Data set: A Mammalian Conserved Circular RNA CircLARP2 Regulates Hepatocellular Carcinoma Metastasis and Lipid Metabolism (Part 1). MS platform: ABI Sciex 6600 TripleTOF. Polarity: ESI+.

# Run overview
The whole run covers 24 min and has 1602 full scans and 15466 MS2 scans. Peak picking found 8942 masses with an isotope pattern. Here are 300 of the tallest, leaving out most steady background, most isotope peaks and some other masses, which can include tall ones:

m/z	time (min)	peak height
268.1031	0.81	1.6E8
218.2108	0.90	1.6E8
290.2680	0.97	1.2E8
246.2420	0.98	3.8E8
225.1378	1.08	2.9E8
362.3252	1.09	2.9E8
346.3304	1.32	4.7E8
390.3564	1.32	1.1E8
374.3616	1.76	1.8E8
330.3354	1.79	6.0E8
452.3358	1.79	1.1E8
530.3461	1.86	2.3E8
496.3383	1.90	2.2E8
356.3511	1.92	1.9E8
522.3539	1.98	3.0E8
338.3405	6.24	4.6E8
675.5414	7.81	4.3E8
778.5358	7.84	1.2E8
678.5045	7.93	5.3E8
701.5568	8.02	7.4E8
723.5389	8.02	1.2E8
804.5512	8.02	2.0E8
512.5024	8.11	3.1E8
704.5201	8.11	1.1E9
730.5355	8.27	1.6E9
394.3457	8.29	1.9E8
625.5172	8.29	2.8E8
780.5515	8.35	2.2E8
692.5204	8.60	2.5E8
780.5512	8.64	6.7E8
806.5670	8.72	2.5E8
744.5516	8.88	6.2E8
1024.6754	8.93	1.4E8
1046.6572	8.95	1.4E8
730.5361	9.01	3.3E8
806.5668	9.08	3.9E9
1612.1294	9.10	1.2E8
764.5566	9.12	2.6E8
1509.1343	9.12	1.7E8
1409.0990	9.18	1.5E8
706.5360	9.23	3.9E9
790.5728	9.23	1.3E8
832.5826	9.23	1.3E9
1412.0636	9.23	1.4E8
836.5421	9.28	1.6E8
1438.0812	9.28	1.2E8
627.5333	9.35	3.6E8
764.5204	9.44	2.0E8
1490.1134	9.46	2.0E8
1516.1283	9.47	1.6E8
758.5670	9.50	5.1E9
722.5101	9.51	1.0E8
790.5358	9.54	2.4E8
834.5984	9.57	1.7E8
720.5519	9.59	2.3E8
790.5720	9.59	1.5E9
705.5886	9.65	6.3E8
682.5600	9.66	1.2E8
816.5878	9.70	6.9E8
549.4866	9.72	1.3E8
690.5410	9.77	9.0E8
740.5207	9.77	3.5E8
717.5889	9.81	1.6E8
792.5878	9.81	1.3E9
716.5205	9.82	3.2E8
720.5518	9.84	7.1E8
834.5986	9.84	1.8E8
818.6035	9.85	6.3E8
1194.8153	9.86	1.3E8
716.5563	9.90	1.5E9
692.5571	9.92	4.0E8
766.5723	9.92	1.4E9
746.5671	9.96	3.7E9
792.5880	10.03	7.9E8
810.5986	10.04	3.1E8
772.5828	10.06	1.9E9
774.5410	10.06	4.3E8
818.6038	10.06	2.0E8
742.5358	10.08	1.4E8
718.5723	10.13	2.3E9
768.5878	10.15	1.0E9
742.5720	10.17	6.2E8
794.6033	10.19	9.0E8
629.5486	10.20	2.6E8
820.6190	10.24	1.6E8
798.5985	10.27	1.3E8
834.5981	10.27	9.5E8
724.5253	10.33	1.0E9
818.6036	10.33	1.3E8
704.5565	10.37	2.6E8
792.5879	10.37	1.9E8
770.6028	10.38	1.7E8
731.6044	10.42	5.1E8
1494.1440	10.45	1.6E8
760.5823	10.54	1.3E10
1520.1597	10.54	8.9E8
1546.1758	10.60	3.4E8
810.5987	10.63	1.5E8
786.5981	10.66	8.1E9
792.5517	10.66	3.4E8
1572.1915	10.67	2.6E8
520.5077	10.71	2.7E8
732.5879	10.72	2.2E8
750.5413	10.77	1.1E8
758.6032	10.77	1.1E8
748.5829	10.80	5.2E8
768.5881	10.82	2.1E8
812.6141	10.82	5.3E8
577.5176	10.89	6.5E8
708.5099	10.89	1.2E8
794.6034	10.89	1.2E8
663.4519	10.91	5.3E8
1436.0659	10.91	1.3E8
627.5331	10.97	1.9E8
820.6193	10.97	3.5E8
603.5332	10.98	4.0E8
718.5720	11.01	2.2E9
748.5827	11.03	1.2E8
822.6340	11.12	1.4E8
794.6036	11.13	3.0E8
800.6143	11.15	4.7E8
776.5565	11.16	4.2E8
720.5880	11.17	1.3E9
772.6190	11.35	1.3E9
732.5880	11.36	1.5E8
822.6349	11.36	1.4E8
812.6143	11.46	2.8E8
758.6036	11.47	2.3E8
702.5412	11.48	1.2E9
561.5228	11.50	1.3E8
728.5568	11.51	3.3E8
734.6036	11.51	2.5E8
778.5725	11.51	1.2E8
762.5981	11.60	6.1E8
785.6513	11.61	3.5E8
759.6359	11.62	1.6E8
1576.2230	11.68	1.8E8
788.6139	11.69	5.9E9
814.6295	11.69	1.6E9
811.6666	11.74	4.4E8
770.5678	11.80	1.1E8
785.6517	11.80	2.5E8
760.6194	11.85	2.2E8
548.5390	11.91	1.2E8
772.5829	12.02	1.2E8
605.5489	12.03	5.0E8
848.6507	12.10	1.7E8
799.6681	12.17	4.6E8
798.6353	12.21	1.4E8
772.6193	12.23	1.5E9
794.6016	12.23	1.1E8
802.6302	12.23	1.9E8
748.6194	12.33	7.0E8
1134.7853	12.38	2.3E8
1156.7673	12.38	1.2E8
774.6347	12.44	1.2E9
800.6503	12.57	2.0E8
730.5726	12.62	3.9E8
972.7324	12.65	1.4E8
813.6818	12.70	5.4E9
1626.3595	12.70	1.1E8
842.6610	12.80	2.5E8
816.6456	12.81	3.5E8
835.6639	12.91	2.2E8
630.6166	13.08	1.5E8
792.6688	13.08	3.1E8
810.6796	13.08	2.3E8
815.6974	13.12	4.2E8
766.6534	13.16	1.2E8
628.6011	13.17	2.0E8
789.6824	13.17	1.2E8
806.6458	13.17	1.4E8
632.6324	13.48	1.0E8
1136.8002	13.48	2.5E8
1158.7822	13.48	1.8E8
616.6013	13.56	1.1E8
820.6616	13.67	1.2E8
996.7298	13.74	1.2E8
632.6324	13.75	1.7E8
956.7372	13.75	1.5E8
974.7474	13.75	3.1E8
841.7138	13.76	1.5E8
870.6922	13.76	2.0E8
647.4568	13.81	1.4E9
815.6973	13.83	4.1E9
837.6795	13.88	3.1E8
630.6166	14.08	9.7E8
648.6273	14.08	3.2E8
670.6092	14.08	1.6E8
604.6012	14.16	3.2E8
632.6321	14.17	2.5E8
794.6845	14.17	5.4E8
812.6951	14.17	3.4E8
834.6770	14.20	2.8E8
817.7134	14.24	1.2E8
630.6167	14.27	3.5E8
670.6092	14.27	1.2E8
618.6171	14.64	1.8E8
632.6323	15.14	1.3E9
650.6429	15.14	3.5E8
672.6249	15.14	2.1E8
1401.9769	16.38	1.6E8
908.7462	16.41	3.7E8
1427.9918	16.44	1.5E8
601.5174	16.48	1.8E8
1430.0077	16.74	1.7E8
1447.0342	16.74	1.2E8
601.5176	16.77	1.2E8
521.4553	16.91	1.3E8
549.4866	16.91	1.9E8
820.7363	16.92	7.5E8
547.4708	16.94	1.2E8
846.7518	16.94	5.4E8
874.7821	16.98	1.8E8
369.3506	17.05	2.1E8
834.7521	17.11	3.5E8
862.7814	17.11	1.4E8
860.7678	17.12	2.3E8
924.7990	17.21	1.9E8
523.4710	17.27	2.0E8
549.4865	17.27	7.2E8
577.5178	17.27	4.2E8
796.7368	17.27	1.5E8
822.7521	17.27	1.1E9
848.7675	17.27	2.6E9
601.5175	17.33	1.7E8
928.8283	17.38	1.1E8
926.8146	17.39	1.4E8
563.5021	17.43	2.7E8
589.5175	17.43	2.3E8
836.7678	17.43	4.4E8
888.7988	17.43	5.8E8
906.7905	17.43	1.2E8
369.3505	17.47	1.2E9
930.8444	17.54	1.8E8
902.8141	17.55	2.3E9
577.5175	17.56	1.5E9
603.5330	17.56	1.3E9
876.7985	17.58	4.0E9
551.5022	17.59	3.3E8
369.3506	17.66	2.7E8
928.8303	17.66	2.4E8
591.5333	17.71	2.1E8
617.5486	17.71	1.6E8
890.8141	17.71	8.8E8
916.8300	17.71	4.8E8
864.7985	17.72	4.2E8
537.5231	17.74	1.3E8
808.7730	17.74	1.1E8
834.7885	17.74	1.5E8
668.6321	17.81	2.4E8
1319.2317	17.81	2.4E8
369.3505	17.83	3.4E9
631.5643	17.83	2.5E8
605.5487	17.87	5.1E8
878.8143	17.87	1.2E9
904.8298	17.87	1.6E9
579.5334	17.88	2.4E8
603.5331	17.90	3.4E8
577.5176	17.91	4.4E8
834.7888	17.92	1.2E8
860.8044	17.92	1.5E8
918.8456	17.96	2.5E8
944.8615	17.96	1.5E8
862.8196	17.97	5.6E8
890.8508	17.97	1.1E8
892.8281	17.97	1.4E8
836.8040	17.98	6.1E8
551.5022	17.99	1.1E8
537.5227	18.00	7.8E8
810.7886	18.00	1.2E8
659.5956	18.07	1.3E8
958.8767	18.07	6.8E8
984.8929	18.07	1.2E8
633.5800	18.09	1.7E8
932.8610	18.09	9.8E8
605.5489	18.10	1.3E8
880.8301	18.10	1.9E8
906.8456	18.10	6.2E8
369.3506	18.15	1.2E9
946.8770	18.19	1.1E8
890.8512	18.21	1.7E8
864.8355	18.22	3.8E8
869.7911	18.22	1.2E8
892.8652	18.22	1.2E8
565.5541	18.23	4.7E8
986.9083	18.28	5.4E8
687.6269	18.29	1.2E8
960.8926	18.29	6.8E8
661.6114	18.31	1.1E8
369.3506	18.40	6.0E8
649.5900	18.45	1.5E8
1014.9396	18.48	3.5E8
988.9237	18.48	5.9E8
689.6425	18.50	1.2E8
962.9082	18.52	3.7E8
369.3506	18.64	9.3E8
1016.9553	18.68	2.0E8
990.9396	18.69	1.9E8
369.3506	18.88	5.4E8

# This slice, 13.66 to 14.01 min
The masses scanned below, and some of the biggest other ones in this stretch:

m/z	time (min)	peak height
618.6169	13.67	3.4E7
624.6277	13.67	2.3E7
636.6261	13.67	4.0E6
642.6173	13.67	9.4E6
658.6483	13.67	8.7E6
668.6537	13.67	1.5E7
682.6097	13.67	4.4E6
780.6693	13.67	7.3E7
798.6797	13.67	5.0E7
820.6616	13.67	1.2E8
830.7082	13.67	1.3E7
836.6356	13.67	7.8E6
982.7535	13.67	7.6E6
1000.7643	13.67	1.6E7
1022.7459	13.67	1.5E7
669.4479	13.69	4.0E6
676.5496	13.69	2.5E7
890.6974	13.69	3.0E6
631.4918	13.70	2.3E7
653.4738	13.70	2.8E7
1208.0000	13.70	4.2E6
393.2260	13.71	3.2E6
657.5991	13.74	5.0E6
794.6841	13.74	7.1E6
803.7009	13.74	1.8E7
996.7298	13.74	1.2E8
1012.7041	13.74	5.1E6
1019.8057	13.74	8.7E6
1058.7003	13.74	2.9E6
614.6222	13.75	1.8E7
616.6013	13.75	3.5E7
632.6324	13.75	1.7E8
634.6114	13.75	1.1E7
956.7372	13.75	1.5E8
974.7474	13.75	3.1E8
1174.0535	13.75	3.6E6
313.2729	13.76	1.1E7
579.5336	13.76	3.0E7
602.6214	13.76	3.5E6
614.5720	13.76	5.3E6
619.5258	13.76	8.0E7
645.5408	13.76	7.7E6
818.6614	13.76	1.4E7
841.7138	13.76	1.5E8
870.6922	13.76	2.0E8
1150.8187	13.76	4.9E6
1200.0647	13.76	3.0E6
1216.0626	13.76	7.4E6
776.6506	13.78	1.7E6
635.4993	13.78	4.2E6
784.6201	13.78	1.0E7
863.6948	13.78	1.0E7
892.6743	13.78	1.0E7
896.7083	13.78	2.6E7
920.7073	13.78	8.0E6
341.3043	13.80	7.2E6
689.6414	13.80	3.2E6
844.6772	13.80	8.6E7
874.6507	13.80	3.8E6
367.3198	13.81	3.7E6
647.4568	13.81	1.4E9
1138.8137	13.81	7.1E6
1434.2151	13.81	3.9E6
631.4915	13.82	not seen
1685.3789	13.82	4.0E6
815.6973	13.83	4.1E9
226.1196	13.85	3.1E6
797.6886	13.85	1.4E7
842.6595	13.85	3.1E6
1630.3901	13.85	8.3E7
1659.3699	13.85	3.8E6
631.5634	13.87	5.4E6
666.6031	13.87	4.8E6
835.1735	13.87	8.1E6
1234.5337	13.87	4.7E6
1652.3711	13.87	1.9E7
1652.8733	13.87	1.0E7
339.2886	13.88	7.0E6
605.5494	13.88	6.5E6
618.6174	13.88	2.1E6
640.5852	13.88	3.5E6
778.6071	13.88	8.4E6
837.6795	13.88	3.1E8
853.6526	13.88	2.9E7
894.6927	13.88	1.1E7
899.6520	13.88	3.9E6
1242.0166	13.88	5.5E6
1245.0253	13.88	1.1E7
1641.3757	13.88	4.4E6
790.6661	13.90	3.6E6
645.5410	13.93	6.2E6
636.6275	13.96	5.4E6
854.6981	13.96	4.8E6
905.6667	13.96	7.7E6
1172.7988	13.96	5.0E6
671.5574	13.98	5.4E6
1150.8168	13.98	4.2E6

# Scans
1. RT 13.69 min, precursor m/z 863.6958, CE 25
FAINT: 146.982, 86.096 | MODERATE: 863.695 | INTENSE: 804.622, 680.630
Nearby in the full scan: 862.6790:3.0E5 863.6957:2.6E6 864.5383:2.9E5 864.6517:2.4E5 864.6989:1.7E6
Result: Ion C49H97N2NaO6P+, likely [M+Na]+ of C49H97N2O6P; structure open. Confidence 0.98. Class: Sphingolipids.
Annotated peaks: 86.096 C5H12N+; 146.982 C2H5NaO4P+; 680.630 C44H83NNaO2+; 863.695 C49H97N2NaO6P+ precursor

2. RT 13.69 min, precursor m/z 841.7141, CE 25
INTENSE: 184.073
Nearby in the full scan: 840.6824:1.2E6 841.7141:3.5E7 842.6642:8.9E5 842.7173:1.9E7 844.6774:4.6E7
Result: Comes out with scan 1, and the two masses fit one molecule, C49H97N2O6P, as [M+Na]+ there and [M+H]+ here. Lipid SM 44:2;O2 (C49H97N2O6P, [M+H]+); chains and positions are not fixed. Confidence 0.97.
Annotated peaks: 184.073 C5H15NO4P+

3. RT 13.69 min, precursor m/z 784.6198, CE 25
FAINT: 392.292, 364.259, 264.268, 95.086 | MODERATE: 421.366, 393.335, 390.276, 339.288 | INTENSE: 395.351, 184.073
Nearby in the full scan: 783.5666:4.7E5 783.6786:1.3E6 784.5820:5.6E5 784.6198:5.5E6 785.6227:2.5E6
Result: Ion formula C45H87NO7P+; adduct and structure open. Confidence 1.00. Class: Glycerophospholipids.
Annotated peaks: 95.086 C7H11+; 184.073 C5H15NO4P+; 264.268 C18H34N+; 339.288 C21H39O3+; 390.276 C20H41NO4P+; 392.292 C20H43NO4P+; 393.335 C25H45O3+; 395.351 C25H47O3+

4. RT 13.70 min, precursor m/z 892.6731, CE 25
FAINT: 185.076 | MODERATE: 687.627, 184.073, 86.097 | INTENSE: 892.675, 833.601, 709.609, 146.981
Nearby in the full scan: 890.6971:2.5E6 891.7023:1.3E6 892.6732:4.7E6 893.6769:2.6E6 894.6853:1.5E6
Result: Ion C50H96NNaO8P+, likely [M+Na]+ of C50H96NO8P; structure open. Confidence 0.98. Class: Glycerophospholipids.
Annotated peaks: 86.097 C5H12N+; 146.981 C2H5NaO4P+; 833.601 C47H87NaO8P+ (loss of C3H9N); 892.675 C50H96NNaO8P+ precursor

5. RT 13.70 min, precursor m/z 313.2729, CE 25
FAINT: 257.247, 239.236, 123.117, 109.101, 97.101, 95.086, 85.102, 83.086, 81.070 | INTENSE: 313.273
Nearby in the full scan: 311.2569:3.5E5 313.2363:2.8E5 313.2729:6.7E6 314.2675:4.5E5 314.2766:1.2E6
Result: Ion formula C19H37O3+; adduct and structure open. Confidence 1.00. Class: Glycerolipids. Possibly formed in the source.
Annotated peaks: 81.070 C6H9+; 83.086 C6H11+; 85.102 C6H13+; 95.086 C7H11+; 97.101 C7H13+; 109.101 C8H13+; 123.117 C9H15+; 257.247 C16H33O2+ (loss of C3H4O); 313.273 C19H37O3+ precursor

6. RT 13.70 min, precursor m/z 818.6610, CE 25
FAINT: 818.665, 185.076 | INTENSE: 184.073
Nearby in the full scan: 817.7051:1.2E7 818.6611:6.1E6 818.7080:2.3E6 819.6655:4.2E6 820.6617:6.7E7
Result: Lipid: PC 38:0 (C46H92NO8P, [M+H]+).
Annotated peaks: 184.073 C5H15NO4P+; 818.665 C46H93NO8P+ precursor

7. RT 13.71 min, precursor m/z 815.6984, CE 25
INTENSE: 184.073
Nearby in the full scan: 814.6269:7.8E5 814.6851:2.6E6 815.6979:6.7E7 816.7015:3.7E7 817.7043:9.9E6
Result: Lipid SM 42:1;O2 (C47H95N2O6P, [M+H]+); chains and positions are not fixed. Confidence 0.92.
Annotated peaks: 184.073 C5H15NO4P+

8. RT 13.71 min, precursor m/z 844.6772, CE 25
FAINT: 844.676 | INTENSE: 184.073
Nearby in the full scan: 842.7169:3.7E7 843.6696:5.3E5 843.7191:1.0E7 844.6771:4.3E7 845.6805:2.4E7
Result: Ion C48H95NO8P+, likely [M+H]+ of C48H94NO8P; structure open. Confidence 1.00. Class: Glycerophospholipids.
Annotated peaks: 184.073 C5H15NO4P+; 844.676 C48H95NO8P+ precursor

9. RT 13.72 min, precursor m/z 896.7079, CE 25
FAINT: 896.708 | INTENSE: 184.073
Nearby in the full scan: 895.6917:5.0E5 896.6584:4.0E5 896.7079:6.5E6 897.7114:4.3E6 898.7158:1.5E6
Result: Likely the lipid PC 44:3 (C52H98NO8P, [M+H]+). Confidence 0.87.
Annotated peaks: 184.073 C5H15NO4P+; 896.708 C52H99NO8P+ precursor

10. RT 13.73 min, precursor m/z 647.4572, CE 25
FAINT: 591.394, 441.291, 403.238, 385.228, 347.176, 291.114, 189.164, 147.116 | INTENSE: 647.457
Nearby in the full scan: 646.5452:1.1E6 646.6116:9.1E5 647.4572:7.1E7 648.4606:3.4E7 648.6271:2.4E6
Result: [M+H]+ of C42H63O3P; a weak lead is Irgafos 168, CC(C)(C)c1ccc(OP(Oc2ccc(C(C)(C)C)cc2C(C)(C)C)Oc2ccc(C(C)(C)C)cc2C(C)(C)C)c(C(C)(C)C)c1 or something close to it. Confidence 0.54. Class: Benzene and substituted derivatives.
Annotated peaks: 147.116 C11H15+; 189.164 C14H21+; 291.114 C16H20O3P+; 347.176 C20H28O3P+; 647.457 C42H64O3P+ precursor
Possible structures for C42H63O3P [M+H]+ (probability): 31% Irgafos 168, CC(C)(C)c1ccc(OP(Oc2ccc(C(C)(C)C)cc2C(C)(C)C)Oc2ccc(C(C)(C)C)cc2C(C)(C)C)c(C(C)(C)C)c1; 7% tris(3,5-ditert-butylphenyl) phosphite, CC(C)(C)c1cc(OP(Oc2cc(C(C)(C)C)cc(C(C)(C)C)c2)Oc2cc(C(C)(C)C)cc(C(C)(C)C)c2)cc(C(C)(C)C)c1; 62% not listed

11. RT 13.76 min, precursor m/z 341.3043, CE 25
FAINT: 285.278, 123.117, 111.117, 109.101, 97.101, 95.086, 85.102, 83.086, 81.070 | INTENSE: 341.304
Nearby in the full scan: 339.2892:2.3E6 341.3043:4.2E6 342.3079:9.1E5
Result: Ion formula C21H41O3+; adduct and structure open. Possibly formed in the source. Confidence 1.00.
Annotated peaks: 81.070 C6H9+; 83.086 C6H11+; 85.102 C6H13+; 95.086 C7H11+; 97.101 C7H13+; 109.101 C8H13+; 111.117 C8H15+; 123.117 C9H15+; 341.304 C21H41O3+ precursor

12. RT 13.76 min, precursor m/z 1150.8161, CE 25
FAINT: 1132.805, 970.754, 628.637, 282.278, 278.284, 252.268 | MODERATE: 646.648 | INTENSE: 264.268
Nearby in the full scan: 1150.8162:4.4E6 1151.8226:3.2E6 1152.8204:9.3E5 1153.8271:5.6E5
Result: Ion C61H116NO18+, likely [M+H]+ of C61H115NO18; structure open. Confidence 0.92. Class: Sphingolipids.
Annotated peaks: 252.268 C17H34N+; 264.268 C18H34N+; 278.284 C19H36N+; 282.278 C18H36NO+; 970.754 C55H104NO12+
Possible structures for C61H115NO18 [M+H]+ (probability): 15% CCCCCCCCCCCCCC=CC(O)C(COC1OC(CO)C(OC2OC(CO)C(OC3OC(CO)C(O)C(O)C3O)C(O)C2O)C(O)C1O)NC(=O)CCCCCCCCCCCCCCCCCCCCCCCC; 11% CCCCCCCCCCCCCCCCCCCCCCCC(=O)NC(COC1OC(COC2OC(COC3OC(CO)C(O)C(O)C3O)C(O)C(O)C2O)C(O)C(O)C1O)C(O)C=CCCCCCCCCCCCC(C)C; 74% not listed

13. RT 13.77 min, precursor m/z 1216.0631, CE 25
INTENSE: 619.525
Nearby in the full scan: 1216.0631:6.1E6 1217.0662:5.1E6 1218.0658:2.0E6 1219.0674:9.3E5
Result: Ion formula C74H144NaO10+; adduct and structure open. This ion alone may not settle the call. Some main peaks are unassigned, so the spectrum may be mixed.

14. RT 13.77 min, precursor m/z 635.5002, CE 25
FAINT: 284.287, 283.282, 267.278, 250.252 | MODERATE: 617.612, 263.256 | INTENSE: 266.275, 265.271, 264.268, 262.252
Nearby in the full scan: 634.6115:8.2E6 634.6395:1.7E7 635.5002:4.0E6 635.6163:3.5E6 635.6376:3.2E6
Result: Ion formula C37H72KO5+; adduct and structure open. This ion alone may not settle the call. Some main peaks are unassigned, so the spectrum may be mixed. The spectrum may be mixed.

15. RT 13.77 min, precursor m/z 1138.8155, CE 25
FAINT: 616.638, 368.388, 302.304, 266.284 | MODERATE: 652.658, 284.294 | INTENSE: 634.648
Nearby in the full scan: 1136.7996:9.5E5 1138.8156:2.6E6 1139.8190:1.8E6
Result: Ion formula C60H116NO18+; adduct and structure open.

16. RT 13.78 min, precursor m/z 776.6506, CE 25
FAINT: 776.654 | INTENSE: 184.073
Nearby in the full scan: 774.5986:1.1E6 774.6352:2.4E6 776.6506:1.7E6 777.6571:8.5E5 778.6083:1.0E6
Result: [M+H]+ of PC O-36:0, C44H90NO7P (rule-based lipid annotation).
Annotated peaks: 184.073 C5H15NO4P+; 776.654 C44H91NO7P+ precursor

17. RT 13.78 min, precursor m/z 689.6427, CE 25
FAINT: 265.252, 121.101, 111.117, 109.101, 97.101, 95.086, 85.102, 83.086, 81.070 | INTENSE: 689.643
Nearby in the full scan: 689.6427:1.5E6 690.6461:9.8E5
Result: Ion C45H85O4+, likely [M+H-H2O]+ of C45H86O5; structure open. Confidence 0.88.
Annotated peaks: 81.070 C6H9+; 83.086 C6H11+; 85.102 C6H13+; 95.086 C7H11+; 97.101 C7H13+; 109.101 C8H13+; 111.117 C8H15+; 121.101 C9H13+; 265.252 C18H33O+; 689.643 C45H85O4+ precursor

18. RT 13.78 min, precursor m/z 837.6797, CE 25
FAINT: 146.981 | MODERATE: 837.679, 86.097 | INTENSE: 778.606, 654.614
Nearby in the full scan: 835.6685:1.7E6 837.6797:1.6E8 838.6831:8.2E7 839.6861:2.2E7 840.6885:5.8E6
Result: Ion formula C47H95N2NaO6P+; adduct and structure open.

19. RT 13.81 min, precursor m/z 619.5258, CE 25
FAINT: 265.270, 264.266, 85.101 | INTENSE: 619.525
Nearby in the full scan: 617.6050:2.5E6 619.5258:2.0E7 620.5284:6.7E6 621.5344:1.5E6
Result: Comes out with scan 14, and together they fit one molecule, C37H72O5, as [M+K]+ there and [M+Na]+ here. The ion is then C37H72NaO5+.

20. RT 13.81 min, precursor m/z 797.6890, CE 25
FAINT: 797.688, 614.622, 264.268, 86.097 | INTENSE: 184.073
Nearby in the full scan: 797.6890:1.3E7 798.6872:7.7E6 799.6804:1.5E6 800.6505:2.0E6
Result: Tentative composition C47H94N2O5P+. This ion alone may not settle the call. Confidence 0.66.
Annotated peaks: 86.097 C5H12N+; 184.073 C5H15NO4P+; 264.268 C18H34N+; 614.622 C42H80NO+; 797.688 C47H94N2O5P+ precursor

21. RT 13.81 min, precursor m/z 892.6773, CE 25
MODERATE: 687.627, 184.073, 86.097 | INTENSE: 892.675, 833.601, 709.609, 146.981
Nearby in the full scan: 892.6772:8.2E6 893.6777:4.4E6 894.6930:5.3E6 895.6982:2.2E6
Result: Ion C50H96NNaO8P+, likely [M+Na]+ of C50H96NO8P; structure open. Confidence 0.98. Class: Glycerophospholipids.
Annotated peaks: 86.097 C5H12N+; 146.981 C2H5NaO4P+; 892.675 C50H96NNaO8P+ precursor

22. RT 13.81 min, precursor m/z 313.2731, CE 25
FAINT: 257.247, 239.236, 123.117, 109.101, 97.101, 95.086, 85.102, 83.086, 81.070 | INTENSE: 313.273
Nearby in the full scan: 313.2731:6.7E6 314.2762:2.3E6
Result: Ion formula C19H37O3+; adduct and structure open. Confidence 1.00. Class: Glycerolipids. Possibly formed in the source.
Annotated peaks: 81.070 C6H9+; 83.086 C6H11+; 85.102 C6H13+; 95.086 C7H11+; 97.101 C7H13+; 109.101 C8H13+; 123.117 C9H15+; 239.236 C16H31O+ (loss of C3H6O2); 257.247 C16H33O2+ (loss of C3H4O); 313.273 C19H37O3+ precursor

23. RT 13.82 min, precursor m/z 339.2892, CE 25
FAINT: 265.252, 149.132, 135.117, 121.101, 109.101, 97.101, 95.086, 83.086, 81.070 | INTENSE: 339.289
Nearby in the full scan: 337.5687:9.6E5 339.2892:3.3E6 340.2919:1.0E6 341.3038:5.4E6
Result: Ion formula C21H39O3+; adduct and structure open. Confidence 1.00. Class: Glycerolipids. Possibly formed in the source.
Annotated peaks: 81.070 C6H9+; 83.086 C6H11+; 95.086 C7H11+; 97.101 C7H13+; 109.101 C8H13+; 121.101 C9H13+; 135.117 C10H15+; 149.132 C11H17+; 265.252 C18H33O+ (loss of C3H6O2); 339.289 C21H39O3+ precursor

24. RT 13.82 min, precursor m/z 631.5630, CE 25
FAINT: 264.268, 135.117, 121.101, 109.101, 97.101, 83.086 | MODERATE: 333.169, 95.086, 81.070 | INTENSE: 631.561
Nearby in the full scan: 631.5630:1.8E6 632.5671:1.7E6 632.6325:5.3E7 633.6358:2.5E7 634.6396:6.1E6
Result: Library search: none. No formula scored well. Small ions: 135.117 C10H15+, 121.101 C9H13+, 109.101 C8H13+, 97.101 C7H13+, 95.086 C7H11+, 83.086 C6H11+, 81.070 C6H9+.

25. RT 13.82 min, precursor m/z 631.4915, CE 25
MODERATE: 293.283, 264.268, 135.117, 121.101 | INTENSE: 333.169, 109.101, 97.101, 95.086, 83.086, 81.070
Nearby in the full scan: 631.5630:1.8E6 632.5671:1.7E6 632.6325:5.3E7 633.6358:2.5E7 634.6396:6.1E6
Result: [M+H]+ of C39H66O6; a weak lead is tris-decyl benzene-1,2,4-tricarboxylate, CCCCCCCCCCOC(=O)c1ccc(C(=O)OCCCCCCCCCC)c(C(=O)OCCCCCCCCCC)c1 or something close to it. Confidence 0.51. Class: Benzene and substituted derivatives. A better scan would help confirm this.
Annotated peaks: 81.070 C6H9+; 83.086 C6H11+; 95.086 C7H11+; 97.101 C7H13+; 109.101 C8H13+; 121.101 C9H13+; 135.117 C10H15+; 293.283 C20H37O+; 333.169 C19H25O5+
Possible structures for C39H66O6 [M+H]+ (probability): 21% tris-decyl benzene-1,2,4-tricarboxylate, CCCCCCCCCCOC(=O)c1ccc(C(=O)OCCCCCCCCCC)c(C(=O)OCCCCCCCCCC)c1; 15% tris(8-methylnonyl) benzene-1,2,4-tricarboxylate, CC(C)CCCCCCCOC(=O)c1ccc(C(=O)OCCCCCCCC(C)C)c(C(=O)OCCCCCCCC(C)C)c1; 4% tris(8-methylnonyl) benzene-1,2,3-tricarboxylate, CC(C)CCCCCCCOC(=O)c1cccc(C(=O)OCCCCCCCC(C)C)c1C(=O)OCCCCCCCC(C)C; 3% tris-decyl benzene-1,2,3-tricarboxylate, CCCCCCCCCCOC(=O)c1cccc(C(=O)OCCCCCCCCCC)c1C(=O)OCCCCCCCCCC; 3% CC(C)CCC(COC(=O)c1ccc(C(=O)OCC(CCC(C)C)C(C)C)c(C(=O)OCC(CCC(C)C)C(C)C)c1)C(C)C; 54% not listed

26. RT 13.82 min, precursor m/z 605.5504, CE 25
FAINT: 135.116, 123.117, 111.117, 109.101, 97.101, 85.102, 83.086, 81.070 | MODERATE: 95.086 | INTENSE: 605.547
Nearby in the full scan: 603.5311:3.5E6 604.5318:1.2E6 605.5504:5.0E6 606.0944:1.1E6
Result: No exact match. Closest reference: DG 34:1 ([M+H-H2O]+ 577.5190), shifted by +28.0313 (+C2H4). Ion formula C39H73O4+. Most simply C2H4 more (chain two carbons longer, or two methyls), position undetermined. Treat the relationship as a lead only.
Annotated peaks: 81.070 C6H9+; 83.086 C6H11+; 85.102 C6H13+; 95.086 C7H11+; 97.101 C7H13+; 109.101 C8H13+; 111.117 C8H15+; 123.117 C9H15+; 135.116 C10H15+; 605.547 C39H73O4+ precursor

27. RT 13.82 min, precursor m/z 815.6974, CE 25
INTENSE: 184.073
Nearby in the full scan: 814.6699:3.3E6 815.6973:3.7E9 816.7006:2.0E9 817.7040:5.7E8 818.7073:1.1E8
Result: Comes out with scan 18, and together they fit one molecule, C47H95N2O6P, as [M+Na]+ there and [M+H]+ here. Lipid SM 42:1;O2 (C47H95N2O6P, [M+H]+); chains and positions are not fixed. Confidence 0.92.
Annotated peaks: 184.073 C5H15NO4P+

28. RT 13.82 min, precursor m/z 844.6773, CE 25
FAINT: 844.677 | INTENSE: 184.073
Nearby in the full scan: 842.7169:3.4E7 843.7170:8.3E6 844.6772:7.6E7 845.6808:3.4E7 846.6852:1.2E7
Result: Ion C48H95NO8P+, likely [M+H]+ of C48H94NO8P; structure open. Confidence 1.00. Class: Glycerophospholipids.
Annotated peaks: 184.073 C5H15NO4P+; 844.677 C48H95NO8P+ precursor

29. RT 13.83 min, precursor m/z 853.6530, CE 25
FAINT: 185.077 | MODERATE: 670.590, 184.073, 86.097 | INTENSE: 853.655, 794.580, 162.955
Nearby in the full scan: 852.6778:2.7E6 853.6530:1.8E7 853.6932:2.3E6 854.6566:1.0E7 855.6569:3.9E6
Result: Appears at about the same time as scan 18, and together they fit one molecule, C47H95N2O6P, as [M+Na]+ there and [M+K]+ here. Likely the lipid SM 42:1;O2 (C47H95N2O6P, [M+K]+). This ion alone may not settle the call. Confidence 0.82.
Annotated peaks: 86.097 C5H12N+; 162.955 C2H5KO4P+; 794.580 C44H86KNO6P+ (loss of C3H9N); 853.655 C47H95KN2O6P+ precursor

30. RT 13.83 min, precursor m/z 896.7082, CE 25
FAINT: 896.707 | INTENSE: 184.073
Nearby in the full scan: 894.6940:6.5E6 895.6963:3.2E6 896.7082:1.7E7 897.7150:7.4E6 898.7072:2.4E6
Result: Likely the lipid PC 44:3 (C52H98NO8P, [M+H]+). Confidence 0.87.
Annotated peaks: 184.073 C5H15NO4P+; 896.707 C52H99NO8P+ precursor

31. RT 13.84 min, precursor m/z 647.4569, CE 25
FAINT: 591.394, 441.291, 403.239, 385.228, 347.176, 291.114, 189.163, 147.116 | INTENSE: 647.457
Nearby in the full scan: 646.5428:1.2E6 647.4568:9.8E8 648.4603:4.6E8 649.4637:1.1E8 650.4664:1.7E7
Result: [M+H]+ of C42H63O3P; a weak lead is Irgafos 168, CC(C)(C)c1ccc(OP(Oc2ccc(C(C)(C)C)cc2C(C)(C)C)Oc2ccc(C(C)(C)C)cc2C(C)(C)C)c(C(C)(C)C)c1 or something close to it. Confidence 0.54. Class: Benzene and substituted derivatives.
Annotated peaks: 147.116 C11H15+; 189.163 C14H21+; 291.114 C16H20O3P+; 347.176 C20H28O3P+; 403.239 C24H36O3P+; 647.457 C42H64O3P+ precursor
Possible structures for C42H63O3P [M+H]+ (probability): 31% Irgafos 168, CC(C)(C)c1ccc(OP(Oc2ccc(C(C)(C)C)cc2C(C)(C)C)Oc2ccc(C(C)(C)C)cc2C(C)(C)C)c(C(C)(C)C)c1; 7% tris(3,5-ditert-butylphenyl) phosphite, CC(C)(C)c1cc(OP(Oc2cc(C(C)(C)C)cc(C(C)(C)C)c2)Oc2cc(C(C)(C)C)cc(C(C)(C)C)c2)cc(C(C)(C)C)c1; 62% not listed

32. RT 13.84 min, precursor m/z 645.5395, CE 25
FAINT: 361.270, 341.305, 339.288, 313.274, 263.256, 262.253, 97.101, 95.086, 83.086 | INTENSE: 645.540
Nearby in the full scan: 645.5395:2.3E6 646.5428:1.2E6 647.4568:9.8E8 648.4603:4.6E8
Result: Ion formula C39H74NaO5+; adduct and structure open. Confidence 0.94. Class: Glycerolipids. A better scan would help confirm this.
Annotated peaks: 83.086 C6H11+; 95.086 C7H11+; 97.101 C7H13+; 313.274 C19H37O3+; 339.288 C19H40NaO3+; 341.305 C21H41O3+; 645.540 C39H74NaO5+ precursor

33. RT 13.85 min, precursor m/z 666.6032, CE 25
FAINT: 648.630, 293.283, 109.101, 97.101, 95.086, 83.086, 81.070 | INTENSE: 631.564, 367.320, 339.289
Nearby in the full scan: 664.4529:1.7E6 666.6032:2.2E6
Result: diacylglycerol; DG 18:1_20:1; C41H76O5; [M+NH4]+. Double-bond positions are not determined.
Annotated peaks: 81.070 C6H9+; 83.086 C6H11+; 95.086 C7H11+; 97.101 C7H13+; 109.101 C8H13+; 293.283 C20H37O+; 339.289 C21H39O3+; 367.320 C23H43O3+; 631.564 C41H75O4+ (loss of H2O + NH3)

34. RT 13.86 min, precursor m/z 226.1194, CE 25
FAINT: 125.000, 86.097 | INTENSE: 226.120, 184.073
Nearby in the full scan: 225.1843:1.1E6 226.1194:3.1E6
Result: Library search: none. Ranked ion formulas (unconfirmed): C8H21NO4P+ 0.44. Neutral losses: C3H6 to 184.073. Small ions: 86.097 C5H12N+.

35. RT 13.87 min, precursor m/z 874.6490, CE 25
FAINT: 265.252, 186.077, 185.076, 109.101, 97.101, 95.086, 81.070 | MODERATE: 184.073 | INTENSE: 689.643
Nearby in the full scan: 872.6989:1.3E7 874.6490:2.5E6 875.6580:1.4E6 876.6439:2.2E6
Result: PS 42:1, C48H92NO10P, [M+H]+; phosphatidylserine by its class-specific fragments.
Annotated peaks: 81.070 C6H9+; 95.086 C7H11+; 97.101 C7H13+; 109.101 C8H13+; 265.252 C18H33O+; 689.643 C45H85O4+

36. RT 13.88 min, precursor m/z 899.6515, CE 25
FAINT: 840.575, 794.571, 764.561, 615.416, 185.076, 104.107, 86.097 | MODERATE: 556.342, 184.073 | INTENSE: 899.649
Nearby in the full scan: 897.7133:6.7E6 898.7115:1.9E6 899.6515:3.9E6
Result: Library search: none. No formula scored well. Small ions: 104.107 C5H14NO+, 86.097 C5H12N+.

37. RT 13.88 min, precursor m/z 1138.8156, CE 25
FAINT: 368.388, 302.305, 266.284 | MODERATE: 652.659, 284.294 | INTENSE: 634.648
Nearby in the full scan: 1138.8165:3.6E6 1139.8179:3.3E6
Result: Ion C60H116NO18+, likely [M+H]+ of C60H115NO18; structure open. Confidence 0.97. Class: Sphingolipids.
Annotated peaks: 266.284 C18H36N+; 284.294 C18H38NO+; 302.305 C18H40NO2+; 368.388 C24H50NO+; 634.648 C42H84NO2+; 652.659 C42H86NO3+
Possible structures for C60H115NO18 [M+H]+ (probability): 17% Gb3Cer d18:0/24:0, CCCCCCCCCCCCCCCCCCCCCCCC(=O)NC(COC1OC(CO)C(OC2OC(CO)C(OC3OC(CO)C(O)C(O)C3O)C(O)C2O)C(O)C1O)C(O)CCCCCCCCCCCCCCC; 14% iGb3Cer d18:0/24:0, CCCCCCCCCCCCCCCCCCCCCCCC(=O)NC(COC1OC(CO)C(OC2OC(CO)C(O)C(OC3OC(CO)C(O)C(O)C3O)C2O)C(O)C1O)C(O)CCCCCCCCCCCCCCC; 69% not listed

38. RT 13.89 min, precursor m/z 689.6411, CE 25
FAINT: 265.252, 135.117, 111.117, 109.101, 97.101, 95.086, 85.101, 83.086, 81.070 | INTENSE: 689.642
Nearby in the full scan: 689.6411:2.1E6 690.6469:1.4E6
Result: Ion C45H85O4+, likely [M+H-H2O]+ of C45H86O5; structure open. Confidence 0.88.
Annotated peaks: 81.070 C6H9+; 83.086 C6H11+; 85.101 C6H13+; 95.086 C7H11+; 97.101 C7H13+; 109.101 C8H13+; 111.117 C8H15+; 135.117 C10H15+; 265.252 C18H33O+; 689.642 C45H85O4+ precursor

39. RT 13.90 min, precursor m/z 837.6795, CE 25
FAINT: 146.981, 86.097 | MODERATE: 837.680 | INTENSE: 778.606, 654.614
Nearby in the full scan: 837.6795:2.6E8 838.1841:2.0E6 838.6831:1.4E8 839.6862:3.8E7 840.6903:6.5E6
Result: Elutes with scan 29, and together they fit one molecule, C47H95N2O6P, as [M+K]+ there and [M+Na]+ here. Likely the lipid SM 42:1;O2 (C47H95N2O6P, [M+Na]+). Confidence 0.84.
Annotated peaks: 86.097 C5H12N+; 146.981 C2H5NaO4P+; 654.614 C42H81NNaO2+; 837.680 C47H95N2NaO6P+ precursor

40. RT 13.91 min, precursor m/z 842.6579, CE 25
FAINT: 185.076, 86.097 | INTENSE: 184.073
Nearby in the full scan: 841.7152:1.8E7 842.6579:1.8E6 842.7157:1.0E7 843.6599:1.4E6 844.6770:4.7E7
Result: Ion C48H93NO8P+, likely [M+H]+ of C48H92NO8P; structure open. Confidence 0.99. Class: Glycerophospholipids.
Annotated peaks: 86.097 C5H12N+; 184.073 C5H15NO4P+

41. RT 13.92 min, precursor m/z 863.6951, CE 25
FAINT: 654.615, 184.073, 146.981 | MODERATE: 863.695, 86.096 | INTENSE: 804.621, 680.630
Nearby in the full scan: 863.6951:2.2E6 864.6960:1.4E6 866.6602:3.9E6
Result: This mass peaks at the same time as that of scan 2, and the two masses fit one molecule, C49H97N2O6P, as [M+H]+ there and [M+Na]+ here. The ion is then C49H97N2NaO6P+.

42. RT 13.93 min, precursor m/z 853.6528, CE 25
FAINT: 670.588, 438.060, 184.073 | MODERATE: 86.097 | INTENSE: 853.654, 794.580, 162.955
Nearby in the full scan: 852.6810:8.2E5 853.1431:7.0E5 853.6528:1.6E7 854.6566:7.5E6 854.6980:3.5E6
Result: Comes out with scan 18, and together they fit one molecule, C47H95N2O6P, as [M+Na]+ there and [M+K]+ here. That would make the ion C47H95KN2O6P+.
Annotated peaks: 86.097 C5H12N+; 162.955 C2H5KO4P+; 853.654 C47H95KN2O6P+ precursor

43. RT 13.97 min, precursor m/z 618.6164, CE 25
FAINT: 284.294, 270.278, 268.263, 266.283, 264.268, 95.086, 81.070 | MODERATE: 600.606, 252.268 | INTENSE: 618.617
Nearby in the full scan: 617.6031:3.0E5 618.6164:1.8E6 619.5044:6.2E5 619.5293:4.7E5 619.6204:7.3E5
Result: Tentative composition C41H80NO2+. This ion alone may not settle the call. Confidence 0.67.
Annotated peaks: 81.070 C6H9+; 95.086 C7H11+; 252.268 C17H34N+; 268.263 C17H34NO+; 270.278 C17H36NO+; 284.294 C18H38NO+; 618.617 C41H80NO2+ precursor

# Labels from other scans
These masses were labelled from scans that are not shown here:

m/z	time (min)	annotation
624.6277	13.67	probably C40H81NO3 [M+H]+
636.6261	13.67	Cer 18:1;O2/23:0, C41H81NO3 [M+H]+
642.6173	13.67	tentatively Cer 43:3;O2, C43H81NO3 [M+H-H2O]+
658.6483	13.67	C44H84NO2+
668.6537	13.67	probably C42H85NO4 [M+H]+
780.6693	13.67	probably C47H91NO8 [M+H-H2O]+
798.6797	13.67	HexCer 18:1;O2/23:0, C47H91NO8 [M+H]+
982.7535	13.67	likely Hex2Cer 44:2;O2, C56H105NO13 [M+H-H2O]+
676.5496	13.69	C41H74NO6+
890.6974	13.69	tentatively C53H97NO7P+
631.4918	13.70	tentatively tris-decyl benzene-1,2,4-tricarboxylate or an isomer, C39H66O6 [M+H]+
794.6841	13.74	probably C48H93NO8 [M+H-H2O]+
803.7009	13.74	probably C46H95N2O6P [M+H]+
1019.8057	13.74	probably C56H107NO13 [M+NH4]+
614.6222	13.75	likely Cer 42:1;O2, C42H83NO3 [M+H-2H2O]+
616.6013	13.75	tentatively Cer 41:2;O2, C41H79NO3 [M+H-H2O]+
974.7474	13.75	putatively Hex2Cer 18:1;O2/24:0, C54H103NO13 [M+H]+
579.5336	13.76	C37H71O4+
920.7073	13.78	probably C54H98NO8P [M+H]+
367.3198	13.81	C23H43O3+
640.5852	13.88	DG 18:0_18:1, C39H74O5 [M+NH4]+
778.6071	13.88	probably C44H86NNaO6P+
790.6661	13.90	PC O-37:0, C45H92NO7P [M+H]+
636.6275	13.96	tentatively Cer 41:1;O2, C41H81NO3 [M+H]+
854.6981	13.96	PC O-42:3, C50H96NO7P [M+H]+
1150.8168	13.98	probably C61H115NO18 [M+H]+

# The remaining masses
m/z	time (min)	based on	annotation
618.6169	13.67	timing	probably [M+H-H2O]+ of the molecule that gives 636.6261 (Cer 18:1;O2/23:0)
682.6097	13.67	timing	probably [M+Na]+ of the molecule that gives 642.6173 (tentatively Cer 43:3;O2)
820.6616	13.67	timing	probably [M+Na]+ of the molecule that gives 798.6797 (HexCer 18:1;O2/23:0)
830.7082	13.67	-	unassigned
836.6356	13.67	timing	probably [M+K]+ of the molecule that gives 798.6797 (HexCer 18:1;O2/23:0)
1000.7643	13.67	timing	probably [M+H]+ of the molecule that gives 982.7535 (likely Hex2Cer 44:2;O2)
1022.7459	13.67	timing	probably [M+Na]+ of the molecule that gives 982.7535 (likely Hex2Cer 44:2;O2)
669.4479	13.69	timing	probably [M+K]+ of the molecule that gives 631.4918 (tentatively tris-decyl benzene-1,2,4-tricarboxylate or an isomer)
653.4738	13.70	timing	probably [M+Na]+ of the molecule that gives 631.4918 (tentatively tris-decyl benzene-1,2,4-tricarboxylate or an isomer)
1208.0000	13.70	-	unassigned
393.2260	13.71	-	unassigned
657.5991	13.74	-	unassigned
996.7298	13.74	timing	probably [M+Na]+ of the molecule that gives 974.7474 (putatively Hex2Cer 18:1;O2/24:0)
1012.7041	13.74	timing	probably [M+K]+ of the molecule that gives 974.7474 (putatively Hex2Cer 18:1;O2/24:0)
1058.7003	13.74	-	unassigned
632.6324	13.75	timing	probably [M+H-H2O]+ of the molecule that gives 614.6222 (likely Cer 42:1;O2)
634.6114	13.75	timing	probably [M+H]+ of the molecule that gives 616.6013 (tentatively Cer 41:2;O2)
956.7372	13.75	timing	probably [M+H-H2O]+ of the molecule that gives 974.7474 (putatively Hex2Cer 18:1;O2/24:0)
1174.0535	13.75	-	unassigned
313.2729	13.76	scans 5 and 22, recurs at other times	C19H37O3+ (perhaps background, or a peak's tail)
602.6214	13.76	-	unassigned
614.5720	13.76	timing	probably [M+NH4]+ of the molecule that gives 619.5258 (C37H72O5)
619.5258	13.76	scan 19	probably C37H72NaO5+, which with 614.5720, 635.4993 and 1216.0626 fits [M+Na]+ of C37H72O5
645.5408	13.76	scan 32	probably C39H74NaO5+
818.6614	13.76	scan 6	PC 38:0, C46H92NO8P [M+H]+
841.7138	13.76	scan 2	SM 44:2;O2, C49H97N2O6P [M+H]+
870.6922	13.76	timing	probably [M+H]+ of the molecule that gives 892.6743 (C50H96NO8P)
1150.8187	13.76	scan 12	probably C61H115NO18 [M+H]+
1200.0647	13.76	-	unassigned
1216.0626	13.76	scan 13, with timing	probably [2M+Na]+ of the molecule that gives 619.5258 (C37H72O5)
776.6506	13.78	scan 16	PC O-36:0, C44H90NO7P [M+H]+
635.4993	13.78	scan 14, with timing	probably [M+K]+ of the molecule that gives 619.5258 (C37H72O5)
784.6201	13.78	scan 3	C45H87NO7P+
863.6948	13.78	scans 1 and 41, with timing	probably [M+Na]+ of the molecule that gives 841.7138 (SM 44:2;O2)
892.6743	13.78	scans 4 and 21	probably C50H96NO8P [M+Na]+
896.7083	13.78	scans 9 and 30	likely PC 44:3, C52H98NO8P [M+H]+
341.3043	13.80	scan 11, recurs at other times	C21H41O3+ (perhaps background, or a peak's tail)
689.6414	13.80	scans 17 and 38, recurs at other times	probably C45H86O5 [M+H-H2O]+ (perhaps background, or a peak's tail)
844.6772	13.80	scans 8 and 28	probably C48H94NO8P [M+H]+
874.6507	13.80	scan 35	PS 42:1, C48H92NO10P [M+H]+
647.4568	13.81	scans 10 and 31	tentatively Irgafos 168 or an isomer, C42H63O3P [M+H]+, usually a lab contaminant
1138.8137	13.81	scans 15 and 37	probably C60H115NO18 [M+H]+
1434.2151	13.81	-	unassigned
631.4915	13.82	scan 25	tentatively tris-decyl benzene-1,2,4-tricarboxylate or an isomer, C39H66O6 [M+H]+ (not in the survey scan, so doubtful)
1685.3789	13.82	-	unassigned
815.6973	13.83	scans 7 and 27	SM 42:1;O2, C47H95N2O6P [M+H]+
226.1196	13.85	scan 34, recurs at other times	unassigned (perhaps background, or a peak's tail)
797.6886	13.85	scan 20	tentatively C47H94N2O5P+
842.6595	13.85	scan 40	probably C48H92NO8P [M+H]+
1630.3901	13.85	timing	probably [2M+H]+ of the molecule that gives 815.6973 (SM 42:1;O2)
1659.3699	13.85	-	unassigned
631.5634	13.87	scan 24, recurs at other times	unassigned (perhaps background, or a peak's tail)
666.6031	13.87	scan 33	DG 18:1_20:1, C41H76O5 [M+NH4]+
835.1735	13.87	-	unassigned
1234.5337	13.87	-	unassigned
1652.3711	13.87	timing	probably [2M+Na]+ of the molecule that gives 815.6973 (SM 42:1;O2)
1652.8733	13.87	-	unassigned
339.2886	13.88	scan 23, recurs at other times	C21H39O3+ (perhaps background, or a peak's tail)
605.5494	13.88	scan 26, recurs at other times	C39H73O4+ (perhaps background, or a peak's tail)
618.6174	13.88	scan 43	tentatively C41H80NO2+
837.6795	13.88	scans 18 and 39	likely SM 42:1;O2, C47H95N2O6P [M+Na]+
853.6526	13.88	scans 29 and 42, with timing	probably [M+K]+ of the molecule that gives 837.6795 (likely SM 42:1;O2)
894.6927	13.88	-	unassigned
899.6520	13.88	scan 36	unassigned
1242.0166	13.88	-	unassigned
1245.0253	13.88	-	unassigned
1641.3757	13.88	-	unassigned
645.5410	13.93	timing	probably [M+Na]+ of the molecule that gives 640.5852 (DG 18:0_18:1)
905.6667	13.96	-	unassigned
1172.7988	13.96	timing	probably [M+Na]+ of the molecule that gives 1150.8168 (C61H115NO18)
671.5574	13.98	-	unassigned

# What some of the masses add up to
- At 13.67 min, 3 masses probably come from one molecule, HexCer 18:1;O2/23:0 (C47H91NO8): 798.6797 [M+H]+, 820.6616 [M+Na]+ and 836.6356 [M+K]+.
- At 13.67 min, 2 masses probably come from one molecule, Cer 18:1;O2/23:0 (C41H81NO3): 636.6261 [M+H]+ and 618.6169 [M+H-H2O]+.
- At 13.67 min, 3 masses probably come from one molecule, likely Hex2Cer 44:2;O2 (C56H105NO13): 982.7535 [M+H-H2O]+, 1000.7643 [M+H]+ and 1022.7459 [M+Na]+.
- At 13.67 min, 2 masses probably come from one molecule, tentatively Cer 43:3;O2 (C43H81NO3): 642.6173 [M+H-H2O]+ and 682.6097 [M+Na]+.
- At 13.70 min, 3 masses probably come from one molecule, tentatively tris-decyl benzene-1,2,4-tricarboxylate or an isomer (C39H66O6): 631.4918 [M+H]+, 653.4738 [M+Na]+ and 669.4479 [M+K]+.
- At 13.75 min, 4 masses probably come from one molecule, putatively Hex2Cer 18:1;O2/24:0 (C54H103NO13): 974.7474 [M+H]+, 996.7298 [M+Na]+, 1012.7041 [M+K]+ and 956.7372 [M+H-H2O]+.
- At 13.75 min, 2 masses probably come from one molecule, likely Cer 42:1;O2 (C42H83NO3): 614.6222 [M+H-2H2O]+ and 632.6324 [M+H-H2O]+.
- At 13.75 min, 2 masses probably come from one molecule, tentatively Cer 41:2;O2 (C41H79NO3): 616.6013 [M+H-H2O]+ and 634.6114 [M+H]+.
- At 13.76 min, 2 masses probably come from one molecule, SM 44:2;O2 (C49H97N2O6P): 841.7138 [M+H]+ and 863.6948 [M+Na]+.
- At 13.76 min, 4 masses probably come from one molecule, C37H72O5: 619.5258 [M+Na]+, 614.5720 [M+NH4]+, 635.4993 [M+K]+ and 1216.0626 [2M+Na]+.
- At 13.78 min, 2 masses probably come from one molecule, C50H96NO8P: 892.6743 [M+Na]+ and 870.6922 [M+H]+.
- At 13.83 min, 3 masses probably come from one molecule, SM 42:1;O2 (C47H95N2O6P): 815.6973 [M+H]+, 1630.3901 [2M+H]+ and 1652.3711 [2M+Na]+.
- At 13.88 min, 2 masses probably come from one molecule, likely SM 42:1;O2 (C47H95N2O6P): 837.6795 [M+Na]+ and 853.6526 [M+K]+.
- At 13.88 min, 2 masses probably come from one molecule, DG 18:0_18:1 (C39H74O5): 640.5852 [M+NH4]+ and 645.5410 [M+Na]+.
- At 13.98 min, 2 masses probably come from one molecule, C61H115NO18: 1150.8168 [M+H]+ and 1172.7988 [M+Na]+.